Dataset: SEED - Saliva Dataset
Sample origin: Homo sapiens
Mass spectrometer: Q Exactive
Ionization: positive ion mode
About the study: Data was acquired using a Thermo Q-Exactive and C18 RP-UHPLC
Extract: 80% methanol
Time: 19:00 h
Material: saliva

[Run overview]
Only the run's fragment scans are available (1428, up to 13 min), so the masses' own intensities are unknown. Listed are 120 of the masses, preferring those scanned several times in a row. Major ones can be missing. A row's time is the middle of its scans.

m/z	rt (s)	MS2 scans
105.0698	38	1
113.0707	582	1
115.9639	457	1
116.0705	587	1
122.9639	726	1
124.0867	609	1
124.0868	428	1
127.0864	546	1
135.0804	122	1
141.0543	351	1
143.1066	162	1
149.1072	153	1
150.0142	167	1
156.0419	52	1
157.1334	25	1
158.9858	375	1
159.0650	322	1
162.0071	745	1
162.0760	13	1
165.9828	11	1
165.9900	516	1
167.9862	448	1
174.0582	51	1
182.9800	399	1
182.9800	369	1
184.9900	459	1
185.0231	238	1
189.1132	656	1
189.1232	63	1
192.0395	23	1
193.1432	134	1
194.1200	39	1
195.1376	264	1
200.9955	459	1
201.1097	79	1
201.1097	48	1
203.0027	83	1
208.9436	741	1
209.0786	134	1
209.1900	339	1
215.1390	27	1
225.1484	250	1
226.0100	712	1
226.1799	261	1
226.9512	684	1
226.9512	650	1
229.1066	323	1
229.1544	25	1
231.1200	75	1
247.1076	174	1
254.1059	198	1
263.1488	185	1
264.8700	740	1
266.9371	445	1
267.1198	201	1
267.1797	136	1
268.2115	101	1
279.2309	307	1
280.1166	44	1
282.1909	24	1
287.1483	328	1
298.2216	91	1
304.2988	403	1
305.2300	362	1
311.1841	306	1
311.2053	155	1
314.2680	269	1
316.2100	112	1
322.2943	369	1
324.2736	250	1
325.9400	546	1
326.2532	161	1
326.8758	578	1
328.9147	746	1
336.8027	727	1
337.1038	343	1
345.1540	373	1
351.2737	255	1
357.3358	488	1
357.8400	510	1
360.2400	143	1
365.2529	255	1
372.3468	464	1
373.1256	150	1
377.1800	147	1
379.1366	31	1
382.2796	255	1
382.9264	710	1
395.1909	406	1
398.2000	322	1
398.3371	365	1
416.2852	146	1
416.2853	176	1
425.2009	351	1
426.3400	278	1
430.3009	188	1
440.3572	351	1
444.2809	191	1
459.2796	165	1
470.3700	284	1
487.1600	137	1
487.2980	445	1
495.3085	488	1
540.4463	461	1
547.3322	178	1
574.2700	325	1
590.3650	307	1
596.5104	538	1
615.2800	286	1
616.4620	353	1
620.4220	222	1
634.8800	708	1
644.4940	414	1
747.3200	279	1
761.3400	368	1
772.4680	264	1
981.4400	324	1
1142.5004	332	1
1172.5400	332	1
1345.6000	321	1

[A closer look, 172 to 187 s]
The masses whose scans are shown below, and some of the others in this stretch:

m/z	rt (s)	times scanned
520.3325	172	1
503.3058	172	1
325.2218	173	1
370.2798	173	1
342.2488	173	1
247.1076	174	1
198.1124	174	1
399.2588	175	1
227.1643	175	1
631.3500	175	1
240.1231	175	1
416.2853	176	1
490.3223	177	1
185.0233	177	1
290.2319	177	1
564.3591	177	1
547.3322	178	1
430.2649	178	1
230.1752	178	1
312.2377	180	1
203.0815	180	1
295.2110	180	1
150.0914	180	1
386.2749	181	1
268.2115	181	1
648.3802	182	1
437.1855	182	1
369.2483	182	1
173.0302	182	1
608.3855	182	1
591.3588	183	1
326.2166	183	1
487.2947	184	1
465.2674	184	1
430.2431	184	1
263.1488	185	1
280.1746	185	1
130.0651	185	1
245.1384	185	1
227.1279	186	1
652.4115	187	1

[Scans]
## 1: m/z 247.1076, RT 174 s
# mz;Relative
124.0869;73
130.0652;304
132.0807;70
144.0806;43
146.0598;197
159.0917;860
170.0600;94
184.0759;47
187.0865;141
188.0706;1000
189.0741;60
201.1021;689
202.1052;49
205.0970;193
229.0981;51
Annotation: C13H14N2O3, seen as [M+H]+. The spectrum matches N-Acetyltryptophan, CC(=O)NC(Cc1c[nH]c2ccccc12)C(=O)O (MSI level 2).
Peak assignments: 130.0652 = C9H8N+ indolylmethyl (quinolinium) | 132.0807 = C9H10N+ from *Cc1c[nH]c2ccccc12 | 144.0806 = C10H10N+ loss of C3H5NO3 | 146.0598 = C9H8NO+ loss of C4H7NO2 | 159.0917 = C10H11N2+ tryptophan immonium | 170.0600 = C11H8NO+ loss of C2H7NO2 | 184.0759 = C12H10NO+ loss of CH5NO2 | 187.0865 = C11H11N2O+ loss of C2H4O2 | 188.0706 = C11H10NO2+ from *C(Cc1c[nH]c2ccccc12)C(=O)O | 201.1021 = C12H13N2O+ loss of CH2O2 | 205.0970 = C11H13N2O2+ loss of C2H2O

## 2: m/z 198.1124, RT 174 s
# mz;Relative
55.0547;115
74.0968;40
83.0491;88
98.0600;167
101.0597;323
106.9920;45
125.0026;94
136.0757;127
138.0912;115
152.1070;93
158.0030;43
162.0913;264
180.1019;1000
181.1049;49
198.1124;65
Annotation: C10H16NO3+; most likely C10H15NO3 as [M+H]+. No structure assigned.
Peak assignments: 55.0547 = C4H7+ loss of C6H9NO3 | 74.0968 = C4H12N+ loss of C6H4O3 | 83.0491 = C5H7O+ loss of C5H9NO2 | 98.0600 = C5H8NO+ loss of C5H8O2 | 101.0597 = C5H9O2+ loss of C5H7NO | 136.0757 = C8H10NO+ loss of C2H6O2 | 138.0912 = C8H12NO+ loss of C2H4O2 | 152.1070 = C9H14NO+ loss of CH2O2 | 162.0913 = C10H12NO+ loss of 2 H2O | 180.1019 = C10H14NO2+ loss of H2O | 198.1124 = precursor

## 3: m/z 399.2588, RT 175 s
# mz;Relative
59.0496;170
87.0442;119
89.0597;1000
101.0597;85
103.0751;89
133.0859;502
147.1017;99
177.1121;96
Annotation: C18H39O9+; most likely C18H38O9 as [M+H]+. No structure assigned.
Peak assignments: 59.0496 = C3H7O+ | 87.0442 = C4H7O2+ | 89.0597 = C4H9O2+ | 101.0597 = C5H9O2+ | 103.0751 = C5H11O2+ | 133.0859 = C6H13O3+ | 147.1017 = C7H15O3+ | 177.1121 = C8H17O4+

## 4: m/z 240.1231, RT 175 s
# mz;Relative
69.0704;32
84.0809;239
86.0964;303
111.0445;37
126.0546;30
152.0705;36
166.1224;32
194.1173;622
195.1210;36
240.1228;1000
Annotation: C12H18NO4+; most likely C12H17NO4 as [M+H]+. No structure assigned.
Peak assignments: 69.0704 = C5H9+ loss of C7H9NO4 | 84.0809 = C5H10N+ loss of C7H8O4 | 86.0964 = C5H12N+ loss of C7H6O4 | 111.0445 = C6H7O2+ loss of C6H11NO2 | 126.0546 = C6H8NO2+ loss of C6H10O2 | 152.0705 = C8H10NO2+ loss of C4H8O2 | 166.1224 = C10H16NO+ loss of C2H2O3 | 194.1173 = C11H16NO2+ loss of CH2O2 | 240.1228 = precursor

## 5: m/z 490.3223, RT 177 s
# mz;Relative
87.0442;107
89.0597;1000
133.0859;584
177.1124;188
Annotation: C21H48NO11+; most likely C21H44O11 as [M+NH4]+. No structure assigned.
Peak assignments: 87.0442 = C4H7O2+ | 89.0597 = C4H9O2+ | 133.0859 = C6H13O3+ | 177.1124 = C8H17O4+

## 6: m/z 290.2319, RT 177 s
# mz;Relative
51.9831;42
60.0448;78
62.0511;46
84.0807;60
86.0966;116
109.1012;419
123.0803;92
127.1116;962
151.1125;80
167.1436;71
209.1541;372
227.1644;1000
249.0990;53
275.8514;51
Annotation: Tentative composition C15H32NO4+.
Peak assignments: 109.1012 = C8H13+ | 123.0803 = C8H11O+ | 127.1116 = C8H15O+ loss of C7H17NO3 | 151.1125 = C10H15O+ | 209.1541 = C13H21O2+ | 227.1644 = C13H23O3+

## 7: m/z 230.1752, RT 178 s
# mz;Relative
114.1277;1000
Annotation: C12H24NO3+; most likely C12H23NO3 as [M+H]+. No structure assigned.
Chance of each structure for C12H23NO3 [M+H]+: 2-(2-methylpropanoylamino)octanoic acid, CCCCCCC(NC(=O)C(C)C)C(=O)O, p=0.12 | none of these, p=0.88
Peak assignments: 114.1277 = C7H16N+ loss of C5H8O3

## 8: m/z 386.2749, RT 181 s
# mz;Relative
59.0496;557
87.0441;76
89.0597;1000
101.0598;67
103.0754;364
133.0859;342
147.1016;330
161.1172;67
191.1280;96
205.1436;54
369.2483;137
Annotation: C17H40NO8+; most likely C17H36O8 as [M+NH4]+. No structure assigned.
Peak assignments: 59.0496 = C3H7O+ | 87.0441 = C4H7O2+ | 89.0597 = C4H9O2+ | 101.0598 = C5H9O2+ | 103.0754 = C5H11O2+ | 133.0859 = C6H13O3+ | 147.1016 = C7H15O3+ | 161.1172 = C8H17O3+ | 191.1280 = C9H19O4+ | 205.1436 = C10H21O4+ | 369.2483 = C17H37O8+ loss of NH3

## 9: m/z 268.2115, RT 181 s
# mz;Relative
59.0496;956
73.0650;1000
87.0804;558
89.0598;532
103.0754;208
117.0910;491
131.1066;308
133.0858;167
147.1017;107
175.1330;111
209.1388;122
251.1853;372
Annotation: C12H30NO5+; most likely C12H26O5 as [M+NH4]+. No structure assigned. Class: Organooxygen compounds.
Peak assignments: 59.0496 = C3H7O+ | 73.0650 = C4H9O+ | 87.0804 = C5H11O+ | 89.0598 = C4H9O2+ | 103.0754 = C5H11O2+ | 117.0910 = C6H13O2+ | 131.1066 = C7H15O2+ | 133.0858 = C6H13O3+ | 147.1017 = C7H15O3+ | 175.1330 = C9H19O3+ | 209.1388 = C9H21O5+ loss of C3H9N | 251.1853 = C12H27O5+ loss of NH3

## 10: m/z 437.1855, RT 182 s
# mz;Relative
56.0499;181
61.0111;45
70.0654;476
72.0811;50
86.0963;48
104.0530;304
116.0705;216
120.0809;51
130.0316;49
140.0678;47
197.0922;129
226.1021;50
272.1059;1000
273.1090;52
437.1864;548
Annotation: By mass alone: 120.0809 C8H10N+, 116.0705 C5H10NO2+, 70.0654 C4H8N+, 56.0499 C3H6N+. Candidate ion formulas, none certain: C20H29N4O5S+ 0.10. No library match.

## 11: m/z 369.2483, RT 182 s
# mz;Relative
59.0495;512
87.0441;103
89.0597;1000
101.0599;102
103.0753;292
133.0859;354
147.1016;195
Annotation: Elutes with scan 8, and together they fit one molecule, C17H36O8, as [M+NH4]+ there and [M+H]+ here. The ion is then C17H37O8+.
Peak assignments: 59.0495 = C3H7O+ | 87.0441 = C4H7O2+ | 89.0597 = C4H9O2+ | 101.0599 = C5H9O2+ | 103.0753 = C5H11O2+ | 133.0859 = C6H13O3+ | 147.1016 = C7H15O3+

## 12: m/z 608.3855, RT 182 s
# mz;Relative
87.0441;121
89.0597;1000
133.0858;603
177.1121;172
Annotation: C26H54O14, [M+NH4]+: HO-PEG13-OH or an isomer (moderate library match). OCCOCCOCCOCCOCCOCCOCCOCCOCCOCCOCCOCCOCCO.
Peak assignments: 87.0441 = C4H7O2+ | 89.0597 = C4H9O2+ | 133.0858 = C6H13O3+ | 177.1121 = C8H17O4+

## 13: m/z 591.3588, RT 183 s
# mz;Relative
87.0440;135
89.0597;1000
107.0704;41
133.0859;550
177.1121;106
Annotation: Comes out with scan 12, and the two masses fit one molecule, C26H54O14, as [M+NH4]+ there and [M+H]+ here. Level 3: C26H54O14 | [M+H]+ | HO-PEG13-OH or isomer | OCCOCCOCCOCCOCCOCCOCCOCCOCCOCCOCCOCCOCCO.
Peak assignments: 87.0440 = C4H7O2+ | 89.0597 = C4H9O2+ | 133.0859 = C6H13O3+ | 177.1121 = C8H17O4+

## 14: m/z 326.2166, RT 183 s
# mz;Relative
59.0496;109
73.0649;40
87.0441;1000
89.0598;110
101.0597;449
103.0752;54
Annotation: C14H32NO7+; most likely C14H28O7 as [M+NH4]+. No structure assigned.
Chance of each structure for C14H28O7 [M+NH4]+: CCOCCOCCOCCOCCOCCOC(C)=O, p=0.10 | none of these, p=0.90
Peak assignments: 59.0496 = C3H7O+ | 73.0649 = C4H9O+ | 87.0441 = C4H7O2+ | 89.0598 = C4H9O2+ | 101.0597 = C5H9O2+ | 103.0752 = C5H11O2+

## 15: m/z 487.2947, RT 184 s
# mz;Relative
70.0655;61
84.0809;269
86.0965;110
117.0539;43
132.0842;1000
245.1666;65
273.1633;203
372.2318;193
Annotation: By mass alone: 86.0965 C5H12N+, 84.0809 C5H10N+, 70.0655 C4H8N+. Formula: undetermined. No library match.

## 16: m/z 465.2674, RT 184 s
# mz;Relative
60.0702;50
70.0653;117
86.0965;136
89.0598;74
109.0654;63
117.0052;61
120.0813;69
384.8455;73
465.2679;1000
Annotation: Tentative composition C21H38N4NaO6+. This ion alone may not settle the call.
Peak assignments: 70.0653 = C4H8N+ | 86.0965 = C5H12N+ | 109.0654 = C7H9O+ | 120.0813 = C8H10N+ | 465.2679 = precursor

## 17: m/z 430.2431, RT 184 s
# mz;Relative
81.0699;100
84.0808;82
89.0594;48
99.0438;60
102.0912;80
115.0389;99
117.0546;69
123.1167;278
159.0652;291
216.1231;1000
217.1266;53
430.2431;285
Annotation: Ion formula C21H36NO8+; adduct and structure open.
Peak assignments: 81.0699 = C6H9+ | 84.0808 = C5H10N+ | 89.0594 = C4H9O2+ | 99.0438 = C5H7O2+ | 102.0912 = C5H12NO+ | 115.0389 = C5H7O3+ | 117.0546 = C5H9O3+ | 123.1167 = C9H15+ | 159.0652 = C7H11O4+ | 216.1231 = C10H18NO4+ | 430.2431 = precursor

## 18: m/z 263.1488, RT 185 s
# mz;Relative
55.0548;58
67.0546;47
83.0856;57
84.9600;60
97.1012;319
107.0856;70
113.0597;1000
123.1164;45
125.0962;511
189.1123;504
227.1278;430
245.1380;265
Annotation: C12H23O6+; most likely C12H22O6 as [M+H]+. No structure assigned.
Peak assignments: 55.0548 = C4H7+ | 67.0546 = C5H7+ loss of C7H16O6 | 83.0856 = C6H11+ loss of C6H12O6 | 97.1012 = C7H13+ loss of C5H10O6 | 107.0856 = C8H11+ | 113.0597 = C6H9O2+ loss of C6H14O4 | 123.1164 = C9H15+ loss of C3H8O6 | 125.0962 = C8H13O+ loss of C4H10O5 | 189.1123 = C9H17O4+ loss of C3H6O2 | 227.1278 = C12H19O4+ loss of 2 H2O | 245.1380 = C12H21O5+ loss of H2O

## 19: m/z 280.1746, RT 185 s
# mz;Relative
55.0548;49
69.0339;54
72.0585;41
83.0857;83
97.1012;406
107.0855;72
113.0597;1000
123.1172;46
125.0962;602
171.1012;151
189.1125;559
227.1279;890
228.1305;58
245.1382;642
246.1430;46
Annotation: Appears at about the same time as scan 18, and the two masses fit one molecule, C12H22O6, as [M+H]+ there and [M+NH4]+ here. The ion is then C12H26NO6+.
Peak assignments: 55.0548 = C4H7+ | 69.0339 = C4H5O+ | 83.0857 = C6H11+ loss of C6H15NO6 | 97.1012 = C7H13+ loss of C5H13NO6 | 107.0855 = C8H11+ | 113.0597 = C6H9O2+ | 123.1172 = C9H15+ | 125.0962 = C8H13O+ | 171.1012 = C9H15O3+ | 189.1125 = C9H17O4+ loss of C3H9NO2 | 227.1279 = C12H19O4+ loss of 2 H2O + NH3 | 245.1382 = C12H21O5+ loss of H2O + NH3

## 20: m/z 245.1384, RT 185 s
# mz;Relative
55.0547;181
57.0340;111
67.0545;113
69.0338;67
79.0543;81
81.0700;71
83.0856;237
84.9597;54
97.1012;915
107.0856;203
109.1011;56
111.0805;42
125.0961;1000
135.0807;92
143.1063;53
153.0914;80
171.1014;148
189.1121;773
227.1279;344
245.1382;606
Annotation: Elutes with scan 18, and the two masses fit one molecule, C12H22O6, as [M+H]+ there and [M+H-H2O]+ here. That would make the ion C12H21O5+.
Peak assignments: 55.0547 = C4H7+ loss of C8H14O5 | 57.0340 = C3H5O+ loss of C9H16O4 | 67.0545 = C5H7+ loss of C7H14O5 | 69.0338 = C4H5O+ loss of C8H16O4 | 79.0543 = C6H7+ loss of C6H14O5 | 81.0700 = C6H9+ loss of C6H12O5 | 83.0856 = C6H11+ loss of C6H10O5 | 97.1012 = C7H13+ loss of C5H8O5 | 107.0856 = C8H11+ loss of C4H10O5 | 109.1011 = C8H13+ loss of C4H8O5 | 111.0805 = C7H11O+ loss of C5H10O4 | 125.0961 = C8H13O+ loss of C4H8O4 | 135.0807 = C9H11O+ | 143.1063 = C8H15O2+ loss of C4H6O3 | 153.0914 = C9H13O2+ loss of C3H8O3 | 171.1014 = C9H15O3+ loss of C3H6O2 | 189.1121 = C9H17O4+ loss of C3H4O | 227.1279 = C12H19O4+ loss of H2O | 245.1382 = precursor

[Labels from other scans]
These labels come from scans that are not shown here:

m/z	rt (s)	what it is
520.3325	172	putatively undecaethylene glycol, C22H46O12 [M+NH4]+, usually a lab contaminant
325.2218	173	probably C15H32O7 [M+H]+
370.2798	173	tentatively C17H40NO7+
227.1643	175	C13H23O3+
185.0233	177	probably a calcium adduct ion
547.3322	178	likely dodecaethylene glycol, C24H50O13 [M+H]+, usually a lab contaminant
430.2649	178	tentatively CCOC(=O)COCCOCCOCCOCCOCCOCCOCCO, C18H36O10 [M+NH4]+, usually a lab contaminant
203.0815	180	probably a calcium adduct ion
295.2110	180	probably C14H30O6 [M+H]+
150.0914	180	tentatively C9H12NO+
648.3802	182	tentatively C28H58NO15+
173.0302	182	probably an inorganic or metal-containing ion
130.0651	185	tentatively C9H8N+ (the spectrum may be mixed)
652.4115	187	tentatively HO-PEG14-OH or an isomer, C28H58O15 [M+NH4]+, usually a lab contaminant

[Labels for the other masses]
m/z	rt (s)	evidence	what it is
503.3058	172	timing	probably [M+H]+ of the molecule that gives 520.3325 (putatively undecaethylene glycol), usually a lab contaminant
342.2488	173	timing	probably [M+NH4]+ of the molecule that gives 325.2218 (C15H32O7)
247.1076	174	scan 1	putatively N-Acetyltryptophan, C13H14N2O3 [M+H]+
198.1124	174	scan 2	probably C10H15NO3 [M+H]+
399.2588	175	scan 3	probably C18H38O9 [M+H]+
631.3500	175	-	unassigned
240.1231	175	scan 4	probably C12H17NO4 [M+H]+
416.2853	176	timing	probably [M+NH4]+ of the molecule that gives 399.2588 (C18H38O9)
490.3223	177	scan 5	probably C21H44O11 [M+NH4]+, in a PEG-type series, so probably a contaminant
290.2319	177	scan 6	tentatively C15H32NO4+
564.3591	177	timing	probably [M+NH4]+ of the molecule that gives 547.3322 (likely dodecaethylene glycol), usually a lab contaminant
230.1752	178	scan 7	probably C12H23NO3 [M+H]+
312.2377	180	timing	probably [M+NH4]+ of the molecule that gives 295.2110 (C14H30O6)
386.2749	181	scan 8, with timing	probably [M+NH4]+ of the molecule that gives 369.2483 (C17H36O8)
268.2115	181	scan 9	probably C12H26O5 [M+NH4]+, in a PEG-type series, so probably a contaminant
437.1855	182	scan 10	unassigned
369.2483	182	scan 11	probably C17H36O8 [M+H]+
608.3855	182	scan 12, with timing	probably [M+NH4]+ of the molecule that gives 591.3588 (tentatively HO-PEG13-OH or an isomer), usually a lab contaminant
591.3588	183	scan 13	tentatively HO-PEG13-OH or an isomer, C26H54O14 [M+H]+, usually a lab contaminant
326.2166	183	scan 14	probably C14H28O7 [M+NH4]+
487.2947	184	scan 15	unassigned
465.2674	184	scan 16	tentatively C21H38N4NaO6+
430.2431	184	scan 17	C21H36NO8+
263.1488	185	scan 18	probably C12H22O6 [M+H]+
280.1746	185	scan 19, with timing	probably [M+NH4]+ of the molecule that gives 263.1488 (C12H22O6)
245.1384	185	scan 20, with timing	probably [M+H-H2O]+ of the molecule that gives 263.1488 (C12H22O6)
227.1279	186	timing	probably [M+H-2H2O]+ of the molecule that gives 263.1488 (C12H22O6)

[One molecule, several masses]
- At 172 s, 2 masses probably come from one molecule, putatively undecaethylene glycol (C22H46O12), usually a lab contaminant: 520.3325 [M+NH4]+ and 503.3058 [M+H]+.
- At 173 s, 2 masses probably come from one molecule, C15H32O7: 325.2218 [M+H]+ and 342.2488 [M+NH4]+.
- At 175 s, 2 masses probably come from one molecule, C18H38O9: 399.2588 [M+H]+ and 416.2853 [M+NH4]+.
- At 178 s, 2 masses probably come from one molecule, likely dodecaethylene glycol (C24H50O13), usually a lab contaminant: 547.3322 [M+H]+ and 564.3591 [M+NH4]+.
- At 180 s, 2 masses probably come from one molecule, C14H30O6: 295.2110 [M+H]+ and 312.2377 [M+NH4]+.
- At 182 s, 2 masses probably come from one molecule, C17H36O8: 369.2483 [M+H]+ and 386.2749 [M+NH4]+.
- At 183 s, 2 masses probably come from one molecule, tentatively HO-PEG13-OH or an isomer (C26H54O14), usually a lab contaminant: 591.3588 [M+H]+ and 608.3855 [M+NH4]+.
- At 185 s, 4 masses probably come from one molecule, C12H22O6: 263.1488 [M+H]+, 280.1746 [M+NH4]+, 245.1384 [M+H-H2O]+ and 227.1279 [M+H-2H2O]+.